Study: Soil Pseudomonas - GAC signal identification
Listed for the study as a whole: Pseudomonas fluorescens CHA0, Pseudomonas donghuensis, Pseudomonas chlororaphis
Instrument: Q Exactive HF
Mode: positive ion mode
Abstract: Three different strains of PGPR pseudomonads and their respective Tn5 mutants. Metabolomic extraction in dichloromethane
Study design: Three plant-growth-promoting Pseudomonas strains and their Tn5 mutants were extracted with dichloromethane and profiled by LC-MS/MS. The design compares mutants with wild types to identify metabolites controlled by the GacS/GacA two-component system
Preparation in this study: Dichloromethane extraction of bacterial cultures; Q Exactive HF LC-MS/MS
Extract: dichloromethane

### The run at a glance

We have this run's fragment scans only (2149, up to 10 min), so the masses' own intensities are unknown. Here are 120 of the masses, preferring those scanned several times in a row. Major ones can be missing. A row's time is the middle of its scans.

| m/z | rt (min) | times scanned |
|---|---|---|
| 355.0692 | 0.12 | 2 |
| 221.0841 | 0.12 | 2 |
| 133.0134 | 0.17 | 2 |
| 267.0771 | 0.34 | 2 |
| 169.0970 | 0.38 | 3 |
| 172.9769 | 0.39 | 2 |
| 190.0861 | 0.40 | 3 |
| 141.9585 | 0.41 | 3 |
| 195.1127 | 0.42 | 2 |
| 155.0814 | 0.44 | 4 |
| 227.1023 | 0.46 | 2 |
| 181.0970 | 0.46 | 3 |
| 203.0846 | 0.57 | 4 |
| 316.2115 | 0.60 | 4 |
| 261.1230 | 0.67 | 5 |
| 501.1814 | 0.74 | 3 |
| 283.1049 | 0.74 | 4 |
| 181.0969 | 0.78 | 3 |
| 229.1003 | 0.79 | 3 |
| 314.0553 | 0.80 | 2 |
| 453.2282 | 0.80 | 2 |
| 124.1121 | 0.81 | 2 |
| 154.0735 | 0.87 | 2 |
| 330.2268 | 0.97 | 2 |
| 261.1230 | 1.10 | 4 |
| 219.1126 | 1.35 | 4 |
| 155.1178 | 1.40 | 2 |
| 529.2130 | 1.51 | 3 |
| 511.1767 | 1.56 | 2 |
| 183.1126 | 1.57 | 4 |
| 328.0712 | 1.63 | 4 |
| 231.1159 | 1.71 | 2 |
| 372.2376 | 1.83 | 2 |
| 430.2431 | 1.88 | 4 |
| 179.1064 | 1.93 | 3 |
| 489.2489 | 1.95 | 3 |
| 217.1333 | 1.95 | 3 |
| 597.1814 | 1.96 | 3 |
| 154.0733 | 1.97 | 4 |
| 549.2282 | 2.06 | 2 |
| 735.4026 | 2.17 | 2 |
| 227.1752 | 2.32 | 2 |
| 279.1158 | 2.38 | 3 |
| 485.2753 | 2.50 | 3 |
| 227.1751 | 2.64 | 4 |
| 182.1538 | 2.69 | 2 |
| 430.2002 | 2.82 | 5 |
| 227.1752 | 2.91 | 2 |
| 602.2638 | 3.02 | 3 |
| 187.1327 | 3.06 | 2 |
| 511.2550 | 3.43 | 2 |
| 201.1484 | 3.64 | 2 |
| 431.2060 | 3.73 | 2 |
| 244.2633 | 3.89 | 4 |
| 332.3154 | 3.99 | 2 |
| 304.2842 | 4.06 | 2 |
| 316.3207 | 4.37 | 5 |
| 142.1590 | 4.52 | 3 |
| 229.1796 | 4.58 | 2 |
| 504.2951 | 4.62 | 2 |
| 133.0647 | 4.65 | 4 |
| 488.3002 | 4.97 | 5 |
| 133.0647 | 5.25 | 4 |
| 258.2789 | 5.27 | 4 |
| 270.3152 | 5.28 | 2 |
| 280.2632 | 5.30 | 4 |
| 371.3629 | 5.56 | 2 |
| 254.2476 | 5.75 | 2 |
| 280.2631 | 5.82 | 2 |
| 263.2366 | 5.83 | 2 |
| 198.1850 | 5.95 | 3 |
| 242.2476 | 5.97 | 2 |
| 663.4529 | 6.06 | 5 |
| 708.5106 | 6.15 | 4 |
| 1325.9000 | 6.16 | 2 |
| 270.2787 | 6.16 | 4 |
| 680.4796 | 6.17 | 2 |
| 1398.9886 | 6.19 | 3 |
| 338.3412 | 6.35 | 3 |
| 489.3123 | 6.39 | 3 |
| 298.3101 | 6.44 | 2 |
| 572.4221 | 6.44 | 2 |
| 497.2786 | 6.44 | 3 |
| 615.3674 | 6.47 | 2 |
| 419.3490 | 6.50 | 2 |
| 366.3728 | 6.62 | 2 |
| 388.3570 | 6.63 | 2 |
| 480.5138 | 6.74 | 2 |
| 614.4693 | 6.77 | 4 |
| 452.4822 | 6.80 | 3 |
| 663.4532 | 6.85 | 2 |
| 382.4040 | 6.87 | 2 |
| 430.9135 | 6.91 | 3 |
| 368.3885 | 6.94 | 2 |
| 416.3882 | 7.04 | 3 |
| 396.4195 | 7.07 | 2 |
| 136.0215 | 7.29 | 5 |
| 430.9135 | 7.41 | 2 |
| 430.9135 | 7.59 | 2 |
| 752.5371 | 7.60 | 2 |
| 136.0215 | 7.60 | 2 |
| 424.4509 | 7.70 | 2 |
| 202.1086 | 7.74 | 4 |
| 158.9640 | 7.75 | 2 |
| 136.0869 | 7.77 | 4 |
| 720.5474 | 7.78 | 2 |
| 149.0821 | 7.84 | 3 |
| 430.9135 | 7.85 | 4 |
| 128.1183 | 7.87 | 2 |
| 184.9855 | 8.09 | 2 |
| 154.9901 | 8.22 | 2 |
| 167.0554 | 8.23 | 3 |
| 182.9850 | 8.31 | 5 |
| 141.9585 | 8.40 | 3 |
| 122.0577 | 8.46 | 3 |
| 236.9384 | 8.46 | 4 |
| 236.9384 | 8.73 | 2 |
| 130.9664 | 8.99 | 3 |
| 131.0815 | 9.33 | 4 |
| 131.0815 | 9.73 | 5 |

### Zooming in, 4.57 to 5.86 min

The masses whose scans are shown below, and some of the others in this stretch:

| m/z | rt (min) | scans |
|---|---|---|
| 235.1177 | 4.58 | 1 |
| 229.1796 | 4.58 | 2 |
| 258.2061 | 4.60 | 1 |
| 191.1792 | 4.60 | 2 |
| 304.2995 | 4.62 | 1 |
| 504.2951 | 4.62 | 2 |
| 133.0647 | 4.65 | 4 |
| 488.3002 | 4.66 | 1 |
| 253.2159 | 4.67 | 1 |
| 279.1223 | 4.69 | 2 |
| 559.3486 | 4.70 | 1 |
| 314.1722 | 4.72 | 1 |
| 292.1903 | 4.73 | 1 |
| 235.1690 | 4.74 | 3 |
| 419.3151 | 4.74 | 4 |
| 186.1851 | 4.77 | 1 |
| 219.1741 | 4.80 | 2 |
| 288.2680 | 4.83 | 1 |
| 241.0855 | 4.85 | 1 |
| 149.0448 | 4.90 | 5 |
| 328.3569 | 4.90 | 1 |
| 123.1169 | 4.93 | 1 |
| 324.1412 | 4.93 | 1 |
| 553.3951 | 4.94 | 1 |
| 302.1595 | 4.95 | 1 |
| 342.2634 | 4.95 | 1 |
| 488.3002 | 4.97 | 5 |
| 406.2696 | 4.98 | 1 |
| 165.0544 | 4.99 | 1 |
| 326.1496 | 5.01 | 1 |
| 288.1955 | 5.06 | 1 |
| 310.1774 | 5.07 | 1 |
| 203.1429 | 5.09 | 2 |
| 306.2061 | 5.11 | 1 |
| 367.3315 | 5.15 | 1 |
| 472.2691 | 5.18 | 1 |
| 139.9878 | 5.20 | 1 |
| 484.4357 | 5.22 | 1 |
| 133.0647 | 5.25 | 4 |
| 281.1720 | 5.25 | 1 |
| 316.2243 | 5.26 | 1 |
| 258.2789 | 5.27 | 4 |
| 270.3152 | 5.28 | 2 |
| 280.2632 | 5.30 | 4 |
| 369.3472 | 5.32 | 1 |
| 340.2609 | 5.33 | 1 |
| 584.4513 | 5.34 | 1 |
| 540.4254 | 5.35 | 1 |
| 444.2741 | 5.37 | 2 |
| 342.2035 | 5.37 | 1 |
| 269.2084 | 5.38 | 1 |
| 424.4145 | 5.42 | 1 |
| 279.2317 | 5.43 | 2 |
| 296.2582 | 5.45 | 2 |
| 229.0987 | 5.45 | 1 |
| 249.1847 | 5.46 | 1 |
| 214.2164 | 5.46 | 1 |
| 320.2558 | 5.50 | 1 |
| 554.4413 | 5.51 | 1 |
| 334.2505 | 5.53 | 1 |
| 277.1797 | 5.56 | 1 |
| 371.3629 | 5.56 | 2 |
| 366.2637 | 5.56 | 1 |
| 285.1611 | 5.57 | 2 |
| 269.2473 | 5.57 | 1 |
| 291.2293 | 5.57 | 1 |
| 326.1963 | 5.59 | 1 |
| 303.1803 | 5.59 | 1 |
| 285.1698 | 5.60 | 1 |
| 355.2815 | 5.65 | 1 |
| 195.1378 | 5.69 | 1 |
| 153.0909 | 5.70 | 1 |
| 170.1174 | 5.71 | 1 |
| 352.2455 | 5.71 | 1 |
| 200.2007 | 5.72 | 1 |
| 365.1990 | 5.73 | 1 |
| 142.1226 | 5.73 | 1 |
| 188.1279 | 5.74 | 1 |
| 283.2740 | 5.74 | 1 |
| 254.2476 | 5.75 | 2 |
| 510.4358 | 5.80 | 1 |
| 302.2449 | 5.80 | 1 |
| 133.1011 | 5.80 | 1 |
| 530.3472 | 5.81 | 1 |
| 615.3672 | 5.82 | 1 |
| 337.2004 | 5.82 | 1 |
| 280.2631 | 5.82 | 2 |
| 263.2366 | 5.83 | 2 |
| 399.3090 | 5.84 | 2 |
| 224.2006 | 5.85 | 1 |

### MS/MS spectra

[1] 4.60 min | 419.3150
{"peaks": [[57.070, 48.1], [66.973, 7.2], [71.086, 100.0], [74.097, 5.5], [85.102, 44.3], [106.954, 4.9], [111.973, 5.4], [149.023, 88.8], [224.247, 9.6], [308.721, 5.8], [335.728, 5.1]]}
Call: C26H43O4+; most likely C26H42O4 as [M+H]+. No structure assigned. Class: Benzene and substituted derivatives.
Assigned peaks: 57.070 = C4H9+ | 71.086 = C5H11+ | 85.102 = C6H13+ | 149.023 = C8H5O3+

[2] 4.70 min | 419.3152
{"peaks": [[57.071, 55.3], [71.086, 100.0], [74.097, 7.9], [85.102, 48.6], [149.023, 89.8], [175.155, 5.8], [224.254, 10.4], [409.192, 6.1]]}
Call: C26H43O4+; most likely C26H42O4 as [M+H]+. No structure assigned. Class: Benzene and substituted derivatives.
Assigned peaks: 57.071 = C4H9+ | 71.086 = C5H11+ | 85.102 = C6H13+ | 149.023 = C8H5O3+

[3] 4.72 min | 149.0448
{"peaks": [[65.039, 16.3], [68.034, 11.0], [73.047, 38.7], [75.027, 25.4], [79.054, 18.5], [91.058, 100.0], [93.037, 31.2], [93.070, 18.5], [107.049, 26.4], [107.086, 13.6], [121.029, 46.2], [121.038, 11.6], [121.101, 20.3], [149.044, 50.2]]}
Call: Low-mass fragments fit 79.054 C6H7+. Formula: undetermined. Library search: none.

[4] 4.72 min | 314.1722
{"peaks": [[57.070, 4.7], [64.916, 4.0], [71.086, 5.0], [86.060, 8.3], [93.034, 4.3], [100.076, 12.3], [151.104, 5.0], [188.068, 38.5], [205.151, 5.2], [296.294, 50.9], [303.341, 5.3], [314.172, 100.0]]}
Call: Composition C17H25NNaO3+; not identified further. This ion alone may not settle the call.

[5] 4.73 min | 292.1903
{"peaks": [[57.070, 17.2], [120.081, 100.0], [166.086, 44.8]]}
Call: Phe-C8:0, C17H25NO3, [M+H]+, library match (level 2). SMILES CCCCCCCC(=O)NC(Cc1ccccc1)C(=O)O.
Assigned peaks: 57.070 = C4H9+ from *CCCC | 120.081 = C8H10N+ phenylalanine immonium | 166.086 = C9H12NO2+ from *NC(Cc1ccccc1)C(=O)O

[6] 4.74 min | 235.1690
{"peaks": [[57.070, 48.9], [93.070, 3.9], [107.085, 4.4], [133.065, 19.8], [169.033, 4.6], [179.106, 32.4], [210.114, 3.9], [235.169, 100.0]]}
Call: [M+H]+ of C15H22O2, probably 3,5-Ditert-butyl-4-hydroxybenzaldehyde, CC(C)(C)c1cc(C=O)cc(C(C)(C)C)c1O.
Chance of each structure for C15H22O2 [M+H]+: 3,5-Ditert-butyl-4-hydroxybenzaldehyde, CC(C)(C)c1cc(C=O)cc(C(C)(C)C)c1O (0.72) | 3,5-Di-tert-butylsalicylaldehyde, CC(C)(C)c1cc(C=O)c(O)c(C(C)(C)C)c1 (0.06) | something else (0.22)
Assigned peaks: 57.070 = C4H9+ from *C(C)(C)C | 93.070 = C7H9+ loss of C8H14O2 | 107.085 = C8H11+ loss of C7H12O2 | 133.065 = C9H9O+ loss of C6H14O | 179.106 = C11H15O2+ from *c1cc(C=O)cc(C(C)(C)C)c1O | 235.169 = C15H23O2+ (precursor)

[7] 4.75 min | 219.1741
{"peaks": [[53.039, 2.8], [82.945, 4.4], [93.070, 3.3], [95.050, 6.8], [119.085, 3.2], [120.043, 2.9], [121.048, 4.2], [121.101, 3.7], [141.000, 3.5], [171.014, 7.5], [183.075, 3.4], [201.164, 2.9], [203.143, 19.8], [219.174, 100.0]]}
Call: C15H23O+; most likely C15H22O as [M+H]+. No structure assigned.
Chance of each structure for C15H22O [M+H]+: Turmerone, CC(C)=CC(=O)CC(C)C1=CCC(C)=CC1 (0.32) | Curlone, C=C1C=CC(C(C)CC(=O)C=C(C)C)CC1 (0.09) | Tumerone, CC(C)=CC(=O)CC(C)C1=CC=C(C)CC1 (0.05) | something else (0.54)
Assigned peaks: 53.039 = C4H5+ loss of C11H18O | 93.070 = C7H9+ loss of C8H14O | 95.050 = C6H7O+ loss of C9H16 | 119.085 = C9H11+ loss of C6H12O | 121.101 = C9H13+ loss of C6H10O | 201.164 = C15H21+ loss of H2O | 203.143 = C14H19O+ loss of CH4 | 219.174 = C15H23O+ (precursor)

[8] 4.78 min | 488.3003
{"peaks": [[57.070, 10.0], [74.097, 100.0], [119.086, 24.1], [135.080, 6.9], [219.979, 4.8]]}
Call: Formula candidates: C28H42NO6+ 0.67. Assuming C28H42NO6+: peaks explained: 135.080 C9H11O+, 119.086 C9H11+, 57.070 C4H9+. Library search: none.

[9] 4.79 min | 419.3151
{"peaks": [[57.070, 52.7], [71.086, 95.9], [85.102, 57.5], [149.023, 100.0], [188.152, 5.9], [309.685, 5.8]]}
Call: C26H43O4+; most likely C26H42O4 as [M+H]+. No structure assigned.
Assigned peaks: 57.070 = C4H9+ | 71.086 = C5H11+ | 85.102 = C6H13+ | 149.023 = C8H5O3+

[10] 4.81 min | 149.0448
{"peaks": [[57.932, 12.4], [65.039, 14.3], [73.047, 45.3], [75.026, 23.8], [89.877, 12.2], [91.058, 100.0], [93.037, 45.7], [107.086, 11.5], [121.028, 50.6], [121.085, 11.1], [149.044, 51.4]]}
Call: Formula: undetermined. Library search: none.

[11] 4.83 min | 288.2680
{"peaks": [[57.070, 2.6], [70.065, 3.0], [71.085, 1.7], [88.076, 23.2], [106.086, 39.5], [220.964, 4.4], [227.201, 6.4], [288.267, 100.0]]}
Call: Low-mass fragments fit 88.076 C4H10NO+, 70.065 C4H8N+, 57.070 C4H9+. Formula: undetermined. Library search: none.

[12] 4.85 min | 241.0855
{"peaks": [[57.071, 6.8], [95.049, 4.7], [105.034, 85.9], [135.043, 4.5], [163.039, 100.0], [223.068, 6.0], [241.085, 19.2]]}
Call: C15H13O3+; most likely C15H12O3 as [M+H]+. No structure assigned.
Assigned peaks: 95.049 = C6H7O+ loss of C9H6O2 | 105.034 = C7H5O+ loss of C8H8O2 | 163.039 = C9H7O3+ loss of C6H6 | 241.085 = C15H13O3+ (precursor)

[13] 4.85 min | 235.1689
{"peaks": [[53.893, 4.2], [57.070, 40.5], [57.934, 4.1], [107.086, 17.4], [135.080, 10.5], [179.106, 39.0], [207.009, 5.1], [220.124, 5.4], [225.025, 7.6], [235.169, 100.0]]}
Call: C15H23O2+; most likely C15H22O2 as [M+H]+. No structure assigned.
Chance of each structure for C15H22O2 [M+H]+: Petasol, C=C(C)C1CC2(C)C(=CC1=O)CCC(O)C2C (0.17) | 3,5-Ditert-butyl-4-hydroxybenzaldehyde, CC(C)(C)c1cc(C=O)cc(C(C)(C)C)c1O (0.04) | 3,5-Di-tert-butylsalicylaldehyde, CC(C)(C)c1cc(C=O)c(O)c(C(C)(C)C)c1 (0.03) | something else (0.76)
Assigned peaks: 57.070 = C4H9+ loss of C11H14O2 | 107.086 = C8H11+ loss of C7H12O2 | 135.080 = C9H11O+ loss of C6H12O | 179.106 = C11H15O2+ loss of C4H8 | 235.169 = C15H23O2+ (precursor)

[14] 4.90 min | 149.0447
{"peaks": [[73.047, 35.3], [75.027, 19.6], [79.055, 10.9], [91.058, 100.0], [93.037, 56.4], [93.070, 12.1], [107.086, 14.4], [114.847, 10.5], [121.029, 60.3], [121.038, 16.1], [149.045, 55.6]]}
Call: Low-mass fragments fit 79.055 C6H7+. Formula: undetermined. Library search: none.

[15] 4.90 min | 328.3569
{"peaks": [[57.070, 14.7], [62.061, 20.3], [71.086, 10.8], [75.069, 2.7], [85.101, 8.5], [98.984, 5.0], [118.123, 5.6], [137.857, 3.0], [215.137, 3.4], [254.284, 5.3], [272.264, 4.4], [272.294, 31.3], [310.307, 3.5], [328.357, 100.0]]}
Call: C21H46NO+; most likely C21H45NO as [M+H]+. No structure assigned. Class: Organonitrogen compounds.
Assigned peaks: 57.070 = C4H9+ | 62.061 = C2H8NO+ | 71.086 = C5H11+ | 85.101 = C6H13+ | 118.123 = C6H16NO+ | 254.284 = C17H36N+ loss of C4H10O | 328.357 = C21H46NO+ (precursor)

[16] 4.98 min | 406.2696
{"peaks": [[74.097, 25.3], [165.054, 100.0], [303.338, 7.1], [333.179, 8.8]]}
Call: Tentative composition C22H36N3O4+.
Assigned peaks: 74.097 = C4H12N+ | 165.054 = C9H9O3+

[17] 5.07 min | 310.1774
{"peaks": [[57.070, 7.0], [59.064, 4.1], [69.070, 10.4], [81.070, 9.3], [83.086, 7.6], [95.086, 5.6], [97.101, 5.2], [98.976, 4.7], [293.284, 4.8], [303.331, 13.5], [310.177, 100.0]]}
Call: Composition C18H25NNaO2+; not identified further. This ion alone may not settle the call.
Assigned peaks: 57.070 = C4H9+ | 69.070 = C5H9+ | 81.070 = C6H9+ | 83.086 = C6H11+ | 95.086 = C7H11+ | 97.101 = C7H13+ | 310.177 = C18H25NNaO2+ (precursor)

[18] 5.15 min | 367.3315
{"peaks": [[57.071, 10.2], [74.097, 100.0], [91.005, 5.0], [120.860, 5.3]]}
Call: Tentative composition C22H43N2O2+.
Assigned peaks: 57.071 = C4H9+ | 74.097 = C4H12N+

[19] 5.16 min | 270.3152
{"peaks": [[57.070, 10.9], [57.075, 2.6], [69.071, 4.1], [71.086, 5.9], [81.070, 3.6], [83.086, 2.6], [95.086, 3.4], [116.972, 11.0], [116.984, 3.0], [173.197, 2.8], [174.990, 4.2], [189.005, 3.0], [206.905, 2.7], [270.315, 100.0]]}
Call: Composition C18H40N+; not identified further.

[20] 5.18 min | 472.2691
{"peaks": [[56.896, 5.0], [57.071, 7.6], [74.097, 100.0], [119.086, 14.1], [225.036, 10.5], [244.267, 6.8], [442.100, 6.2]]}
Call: Low-mass fragments fit 119.086 C9H11+, 74.097 C4H12N+. Formula candidates: C27H38NO6+ 0.39. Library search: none.

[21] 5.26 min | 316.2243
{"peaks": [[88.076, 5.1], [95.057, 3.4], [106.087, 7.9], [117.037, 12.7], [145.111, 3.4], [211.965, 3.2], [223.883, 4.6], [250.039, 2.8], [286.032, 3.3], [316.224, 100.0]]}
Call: Composition C18H31NNaO2+; not identified further. This ion alone may not settle the call.

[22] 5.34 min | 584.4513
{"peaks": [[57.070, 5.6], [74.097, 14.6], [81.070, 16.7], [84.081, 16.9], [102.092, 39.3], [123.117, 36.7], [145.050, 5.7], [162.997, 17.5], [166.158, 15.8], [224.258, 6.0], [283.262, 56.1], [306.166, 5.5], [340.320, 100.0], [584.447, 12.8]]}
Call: Composition C33H62NO7+; not identified further. A better scan would help confirm this.

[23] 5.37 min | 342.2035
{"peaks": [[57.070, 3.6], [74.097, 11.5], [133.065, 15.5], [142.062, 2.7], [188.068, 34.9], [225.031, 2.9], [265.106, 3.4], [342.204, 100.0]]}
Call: Tentatively Phe-C10:0, CCCCCCCCCC(=O)NC(Cc1ccccc1)C(=O)O (C19H29NO3, [M+Na]+). Class: Carboxylic acids and derivatives.
Chance of each structure for C19H29NO3 [M+Na]+: Phe-C10:0, CCCCCCCCCC(=O)NC(Cc1ccccc1)C(=O)O (0.52) | something else (0.48)
Assigned peaks: 57.070 = C4H9+ | 74.097 = C4H12N+ | 133.065 = C9H9O+ | 142.062 = C8H9NNa+ | 188.068 = C9H11NNaO2+ loss of C10H18O | 342.204 = C19H29NNaO3+ (precursor)

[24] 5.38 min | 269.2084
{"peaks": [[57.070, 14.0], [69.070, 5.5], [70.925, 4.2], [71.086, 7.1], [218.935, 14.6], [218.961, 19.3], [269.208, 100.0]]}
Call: Low-mass fragments fit 71.086 C5H11+, 69.070 C5H9+. Formula: undetermined. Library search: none.

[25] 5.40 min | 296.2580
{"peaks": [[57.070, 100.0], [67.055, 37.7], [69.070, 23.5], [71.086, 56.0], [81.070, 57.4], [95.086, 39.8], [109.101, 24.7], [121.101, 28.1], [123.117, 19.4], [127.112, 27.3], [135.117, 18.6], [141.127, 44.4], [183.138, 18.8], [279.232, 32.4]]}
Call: C18H34NO2+; most likely C18H30O2 as [M+NH4]+. No structure assigned.
Assigned peaks: 57.070 = C4H9+ | 67.055 = C5H7+ | 69.070 = C5H9+ | 71.086 = C5H11+ | 81.070 = C6H9+ | 95.086 = C7H11+ | 109.101 = C8H13+ loss of C10H21NO2 | 121.101 = C9H13+ loss of C9H21NO2 | 123.117 = C9H15+ loss of C9H19NO2 | 127.112 = C8H15O+ loss of C10H19NO | 135.117 = C10H15+ loss of C8H19NO2 | 141.127 = C9H17O+ loss of C9H17NO | 183.138 = C11H19O2+ loss of C7H15N | 279.232 = C18H31O2+ loss of NH3

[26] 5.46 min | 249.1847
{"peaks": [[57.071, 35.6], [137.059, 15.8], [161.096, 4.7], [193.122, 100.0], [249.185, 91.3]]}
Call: [M+H]+ of C16H24O2, probably 3',5'-Bis(tert-butyl)-4'-hydroxyacetophenone, CC(=O)c1cc(C(C)(C)C)c(O)c(C(C)(C)C)c1.
Chance of each structure for C16H24O2 [M+H]+: 3',5'-Bis(tert-butyl)-4'-hydroxyacetophenone, CC(=O)c1cc(C(C)(C)C)c(O)c(C(C)(C)C)c1 (0.76) | 1-(3,5-ditert-butyl-2-hydroxyphenyl)ethanone, CC(=O)c1cc(C(C)(C)C)cc(C(C)(C)C)c1O (0.03) | 7-tert-butyl-2,2,8-trimethyl-3,4-dihydrochromen-6-ol, Cc1c2c(cc(O)c1C(C)(C)C)CCC(C)(C)O2 (0.03) | something else (0.18)
Assigned peaks: 57.071 = C4H9+ from *C(C)(C)C | 137.059 = C8H9O2+ loss of C8H16 | 161.096 = C11H13O+ loss of C5H12O | 193.122 = C12H17O2+ from *c1cc(C(C)=O)cc(C(C)(C)C)c1O | 249.185 = C16H25O2+ (precursor)

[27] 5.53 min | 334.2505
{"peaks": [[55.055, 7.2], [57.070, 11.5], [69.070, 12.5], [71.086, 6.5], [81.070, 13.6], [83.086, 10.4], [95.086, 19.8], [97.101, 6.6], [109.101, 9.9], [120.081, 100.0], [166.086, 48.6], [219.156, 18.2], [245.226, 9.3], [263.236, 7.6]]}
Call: Low-mass fragments fit 120.081 C8H10N+, 109.101 C8H13+, 97.101 C7H13+, 95.086 C7H11+, 83.086 C6H11+, 81.070 C6H9+. Often a marker: 120.081 (phenylalanine immonium); isomers are possible. Formula: undetermined. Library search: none.

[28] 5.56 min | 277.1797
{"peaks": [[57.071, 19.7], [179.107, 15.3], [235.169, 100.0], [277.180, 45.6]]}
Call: Tentatively (2,6-ditert-butyl-4-formylphenyl) acetate, CC(=O)Oc1c(C(C)(C)C)cc(C=O)cc1C(C)(C)C or a related isomer (C17H24O3, [M+H]+).
Chance of each structure for C17H24O3 [M+H]+: (2,6-ditert-butyl-4-formylphenyl) acetate, CC(=O)Oc1c(C(C)(C)C)cc(C=O)cc1C(C)(C)C (0.38) | (2,4-ditert-butyl-6-formylphenyl) acetate, CC(=O)Oc1c(C=O)cc(C(C)(C)C)cc1C(C)(C)C (0.05) | (3,6-ditert-butyl-2-formylphenyl) acetate, CC(=O)Oc1c(C(C)(C)C)ccc(C(C)(C)C)c1C=O (0.03) | CC(=O)OC=C1C=C(C(C)(C)C)C(=O)C(C(C)(C)C)=C1 (0.03) | something else (0.51)
Assigned peaks: 57.071 = C4H9+ | 179.107 = C11H15O2+ loss of C6H10O | 235.169 = C15H23O2+ loss of C2H2O | 277.180 = C17H25O3+ (precursor)

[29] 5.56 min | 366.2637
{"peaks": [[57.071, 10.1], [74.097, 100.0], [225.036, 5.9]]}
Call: C21H36NO4+; most likely C21H35NO4 as [M+H]+. No structure assigned.
Assigned peaks: 57.071 = C4H9+ | 74.097 = C4H12N+

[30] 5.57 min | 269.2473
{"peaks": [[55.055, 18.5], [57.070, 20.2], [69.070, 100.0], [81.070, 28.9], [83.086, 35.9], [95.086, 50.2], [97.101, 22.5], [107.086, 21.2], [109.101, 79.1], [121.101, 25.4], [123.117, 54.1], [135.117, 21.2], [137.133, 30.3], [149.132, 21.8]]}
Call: C17H33O2+; most likely C17H32O2 as [M+H]+. No structure assigned.
Chance of each structure for C17H32O2 [M+H]+: CC(O)CC1C(C)(O)CCC2C(C)(C)CCCC21C (0.16) | something else (0.84)
Assigned peaks: 55.055 = C4H7+ | 57.070 = C4H9+ | 69.070 = C5H9+ | 81.070 = C6H9+ loss of C11H24O2 | 83.086 = C6H11+ loss of C11H22O2 | 95.086 = C7H11+ loss of C10H22O2 | 97.101 = C7H13+ loss of C10H20O2 | 107.086 = C8H11+ | 109.101 = C8H13+ loss of C9H20O2 | 121.101 = C9H13+ | 123.117 = C9H15+ loss of C8H18O2 | 135.117 = C10H15+ | 137.133 = C10H17+ loss of C7H16O2

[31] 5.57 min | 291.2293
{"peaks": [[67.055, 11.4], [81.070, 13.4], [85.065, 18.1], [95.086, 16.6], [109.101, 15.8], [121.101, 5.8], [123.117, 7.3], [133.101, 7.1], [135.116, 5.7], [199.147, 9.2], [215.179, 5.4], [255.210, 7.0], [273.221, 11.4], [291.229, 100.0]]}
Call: Appears at about the same time as scan 30, and together they fit one molecule, C17H32O2, as [M+H]+ there and [M+Na]+ here. So this ion is probably C17H32NaO2+.
Assigned peaks: 67.055 = C5H7+ | 81.070 = C6H9+ | 85.065 = C5H9O+ | 95.086 = C7H11+ loss of C10H21NaO2 | 109.101 = C8H13+ loss of C9H19NaO2 | 121.101 = C9H13+ | 123.117 = C9H15+ loss of C8H17NaO2 | 133.101 = C10H13+ | 291.229 = C17H32NaO2+ (precursor)

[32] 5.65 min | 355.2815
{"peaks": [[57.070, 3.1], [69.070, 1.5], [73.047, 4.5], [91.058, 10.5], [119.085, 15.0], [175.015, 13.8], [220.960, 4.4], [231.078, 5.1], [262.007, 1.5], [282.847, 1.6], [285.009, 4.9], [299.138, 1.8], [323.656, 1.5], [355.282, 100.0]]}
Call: Reads as siloxane background ion. A better scan would help confirm this.

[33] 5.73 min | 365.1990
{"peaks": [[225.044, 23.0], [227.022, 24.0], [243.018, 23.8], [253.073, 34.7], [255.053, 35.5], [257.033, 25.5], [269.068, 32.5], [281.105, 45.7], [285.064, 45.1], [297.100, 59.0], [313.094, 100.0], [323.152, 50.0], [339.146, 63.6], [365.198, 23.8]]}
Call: Likely iron adduct ion: FeC16H37O5+.

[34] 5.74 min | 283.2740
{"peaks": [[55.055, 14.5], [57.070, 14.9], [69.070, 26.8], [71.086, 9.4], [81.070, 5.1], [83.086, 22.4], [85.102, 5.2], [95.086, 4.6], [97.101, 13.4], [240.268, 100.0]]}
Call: C17H35N2O+; most likely C17H34N2O as [M+H]+. No structure assigned.
Chance of each structure for C17H34N2O [M+H]+: [(Z)-hexadec-7-enyl]urea, CCCCCCCCC=CCCCCCCNC(N)=O (0.44) | something else (0.56)
Assigned peaks: 55.055 = C4H7+ | 57.070 = C4H9+ | 69.070 = C5H9+ | 71.086 = C5H11+ | 81.070 = C6H9+ | 83.086 = C6H11+ | 85.102 = C6H13+ loss of C11H22N2O | 95.086 = C7H11+ loss of C10H24N2O | 97.101 = C7H13+ loss of C10H22N2O | 240.268 = C16H34N+ loss of HNCO

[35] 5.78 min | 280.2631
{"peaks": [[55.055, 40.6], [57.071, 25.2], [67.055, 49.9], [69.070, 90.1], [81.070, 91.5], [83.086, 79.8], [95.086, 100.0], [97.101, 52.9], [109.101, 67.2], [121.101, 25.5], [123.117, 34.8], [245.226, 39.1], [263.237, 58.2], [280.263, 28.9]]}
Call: A weak lead: FA 18:2 amide, C18H33NO, [M+H]+.
Assigned peaks: 55.055 = C4H7+ | 57.071 = C4H9+ | 67.055 = C5H7+ | 69.070 = C5H9+ | 81.070 = C6H9+ loss of C12H25NO | 83.086 = C6H11+ loss of C12H23NO | 95.086 = C7H11+ loss of C11H23NO | 97.101 = C7H13+ loss of C11H21NO | 109.101 = C8H13+ loss of C10H21NO | 121.101 = C9H13+ loss of C9H21NO | 123.117 = C9H15+ loss of C9H19NO | 245.226 = C18H29+ loss of H2O + NH3 | 263.237 = C18H31O+ loss of NH3 | 280.263 = C18H34NO+ (precursor)

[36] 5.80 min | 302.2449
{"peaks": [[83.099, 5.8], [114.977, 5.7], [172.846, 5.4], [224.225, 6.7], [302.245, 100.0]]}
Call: Appears at about the same time as scan 35, and together they fit one molecule, C18H33NO, as [M+H]+ there and [M+Na]+ here. So this ion is probably C18H33NNaO+.

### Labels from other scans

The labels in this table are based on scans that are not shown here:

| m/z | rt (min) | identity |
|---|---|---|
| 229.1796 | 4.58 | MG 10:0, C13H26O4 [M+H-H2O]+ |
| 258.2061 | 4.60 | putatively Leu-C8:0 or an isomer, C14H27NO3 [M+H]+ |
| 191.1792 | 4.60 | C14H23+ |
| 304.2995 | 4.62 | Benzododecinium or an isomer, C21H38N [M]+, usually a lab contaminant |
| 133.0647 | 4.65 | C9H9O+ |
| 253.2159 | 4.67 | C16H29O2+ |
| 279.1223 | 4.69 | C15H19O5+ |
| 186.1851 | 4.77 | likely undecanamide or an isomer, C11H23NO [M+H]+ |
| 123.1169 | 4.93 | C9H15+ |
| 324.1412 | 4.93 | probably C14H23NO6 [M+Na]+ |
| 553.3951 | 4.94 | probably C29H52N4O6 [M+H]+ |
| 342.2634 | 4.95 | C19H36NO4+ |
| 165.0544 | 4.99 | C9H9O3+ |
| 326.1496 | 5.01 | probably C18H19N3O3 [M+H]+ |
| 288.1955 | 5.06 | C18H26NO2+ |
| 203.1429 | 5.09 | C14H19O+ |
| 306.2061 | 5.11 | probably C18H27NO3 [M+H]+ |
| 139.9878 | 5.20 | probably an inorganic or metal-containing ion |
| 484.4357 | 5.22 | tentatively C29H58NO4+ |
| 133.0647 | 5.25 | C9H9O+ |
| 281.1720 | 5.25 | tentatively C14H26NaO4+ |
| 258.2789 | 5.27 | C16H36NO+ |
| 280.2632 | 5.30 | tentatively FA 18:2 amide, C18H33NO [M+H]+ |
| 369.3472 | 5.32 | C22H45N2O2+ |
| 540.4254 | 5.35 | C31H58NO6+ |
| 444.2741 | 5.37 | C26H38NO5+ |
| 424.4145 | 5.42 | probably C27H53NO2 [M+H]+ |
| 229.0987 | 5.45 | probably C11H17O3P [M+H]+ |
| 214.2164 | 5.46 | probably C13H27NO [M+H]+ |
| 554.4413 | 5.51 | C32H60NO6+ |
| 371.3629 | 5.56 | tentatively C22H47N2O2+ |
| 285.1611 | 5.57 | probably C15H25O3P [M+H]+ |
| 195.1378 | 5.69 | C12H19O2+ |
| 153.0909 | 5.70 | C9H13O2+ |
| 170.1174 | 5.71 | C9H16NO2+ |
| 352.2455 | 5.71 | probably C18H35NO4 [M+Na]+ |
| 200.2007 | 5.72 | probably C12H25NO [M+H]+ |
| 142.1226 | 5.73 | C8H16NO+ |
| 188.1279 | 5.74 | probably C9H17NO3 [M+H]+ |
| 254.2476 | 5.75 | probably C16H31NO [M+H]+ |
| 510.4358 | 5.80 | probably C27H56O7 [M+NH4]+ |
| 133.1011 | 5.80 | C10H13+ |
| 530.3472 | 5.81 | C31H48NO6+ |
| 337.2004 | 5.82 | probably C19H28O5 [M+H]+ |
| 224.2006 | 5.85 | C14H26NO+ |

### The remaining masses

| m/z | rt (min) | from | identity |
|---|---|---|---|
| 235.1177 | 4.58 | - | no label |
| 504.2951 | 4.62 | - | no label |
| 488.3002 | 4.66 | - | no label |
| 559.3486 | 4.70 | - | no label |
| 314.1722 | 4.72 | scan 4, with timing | probably [M+Na]+ of the molecule that gives 292.1903 (putatively Phe-C8:0) |
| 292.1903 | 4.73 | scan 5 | putatively Phe-C8:0, C17H25NO3 [M+H]+ |
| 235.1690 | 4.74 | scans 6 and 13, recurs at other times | likely 3,5-Ditert-butyl-4-hydroxybenzaldehyde, C15H22O2 [M+H]+, usually a lab contaminant (perhaps background, or a peak's tail) |
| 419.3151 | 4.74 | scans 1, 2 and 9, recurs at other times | probably C26H42O4 [M+H]+ (perhaps background, or a peak's tail) |
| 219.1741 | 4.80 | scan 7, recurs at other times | probably C15H22O [M+H]+ (perhaps background, or a peak's tail) |
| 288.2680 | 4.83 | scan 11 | no label |
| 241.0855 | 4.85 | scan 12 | probably C15H12O3 [M+H]+ |
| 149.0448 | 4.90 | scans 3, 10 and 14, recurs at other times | no label (perhaps background, or a peak's tail) |
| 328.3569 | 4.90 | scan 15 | probably C21H45NO [M+H]+ |
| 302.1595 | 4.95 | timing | probably [M+H]+ of the molecule that gives 324.1412 (C14H23NO6) |
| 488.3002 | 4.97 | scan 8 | no label |
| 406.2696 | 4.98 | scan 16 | tentatively C22H36N3O4+ |
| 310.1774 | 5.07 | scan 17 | probably C18H25NNaO2+ |
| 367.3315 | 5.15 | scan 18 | tentatively C22H43N2O2+ |
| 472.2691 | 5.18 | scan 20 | no label |
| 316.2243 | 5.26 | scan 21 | probably C18H31NNaO2+ |
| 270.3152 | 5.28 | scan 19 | probably C18H40N+ |
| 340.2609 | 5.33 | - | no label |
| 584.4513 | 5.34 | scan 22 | probably C33H62NO7+ |
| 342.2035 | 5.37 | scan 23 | tentatively Phe-C10:0, C19H29NO3 [M+Na]+ |
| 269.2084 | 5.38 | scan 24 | no label |
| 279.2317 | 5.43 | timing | probably [M+H]+ of the molecule that gives 296.2582 (C18H30O2) |
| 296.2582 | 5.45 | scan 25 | probably C18H30O2 [M+NH4]+ |
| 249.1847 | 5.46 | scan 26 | likely 3',5'-Bis(tert-butyl)-4'-hydroxyacetophenone, C16H24O2 [M+H]+, usually a lab contaminant |
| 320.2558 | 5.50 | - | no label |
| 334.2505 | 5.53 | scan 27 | no label |
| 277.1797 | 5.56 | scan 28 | tentatively (2,6-ditert-butyl-4-formylphenyl) acetate or an isomer, C17H24O3 [M+H]+, usually a lab contaminant |
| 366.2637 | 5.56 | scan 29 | probably C21H35NO4 [M+H]+ |
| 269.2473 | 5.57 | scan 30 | probably C17H32O2 [M+H]+ |
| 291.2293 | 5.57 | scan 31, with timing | probably [M+Na]+ of the molecule that gives 269.2473 (C17H32O2) |
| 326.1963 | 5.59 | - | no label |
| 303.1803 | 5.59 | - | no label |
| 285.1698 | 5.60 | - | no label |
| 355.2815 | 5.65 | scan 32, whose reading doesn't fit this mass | no label |
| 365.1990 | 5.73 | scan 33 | probably an iron adduct ion |
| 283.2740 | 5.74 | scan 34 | probably C17H34N2O [M+H]+ |
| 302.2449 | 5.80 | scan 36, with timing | probably [M+Na]+ of the molecule that gives 280.2631 (tentatively FA 18:2 amide) |
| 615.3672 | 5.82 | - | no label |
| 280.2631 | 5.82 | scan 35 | tentatively FA 18:2 amide, C18H33NO [M+H]+ |
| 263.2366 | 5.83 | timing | probably [M+H-NH3]+ of the molecule that gives 280.2631 (tentatively FA 18:2 amide) |
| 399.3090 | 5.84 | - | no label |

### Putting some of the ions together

- At 4.73 min, 2 masses probably come from one molecule, putatively Phe-C8:0 (C17H25NO3): 292.1903 [M+H]+ and 314.1722 [M+Na]+.
- At 4.93 min, 2 masses probably come from one molecule, C14H23NO6: 324.1412 [M+Na]+ and 302.1595 [M+H]+.
- At 5.45 min, 2 masses probably come from one molecule, C18H30O2: 296.2582 [M+NH4]+ and 279.2317 [M+H]+.
- At 5.57 min, 2 masses probably come from one molecule, C17H32O2: 269.2473 [M+H]+ and 291.2293 [M+Na]+.
- At 5.82 min, 3 masses probably come from one molecule, tentatively FA 18:2 amide (C18H33NO): 280.2631 [M+H]+, 302.2449 [M+Na]+ and 263.2366 [M+H-NH3]+.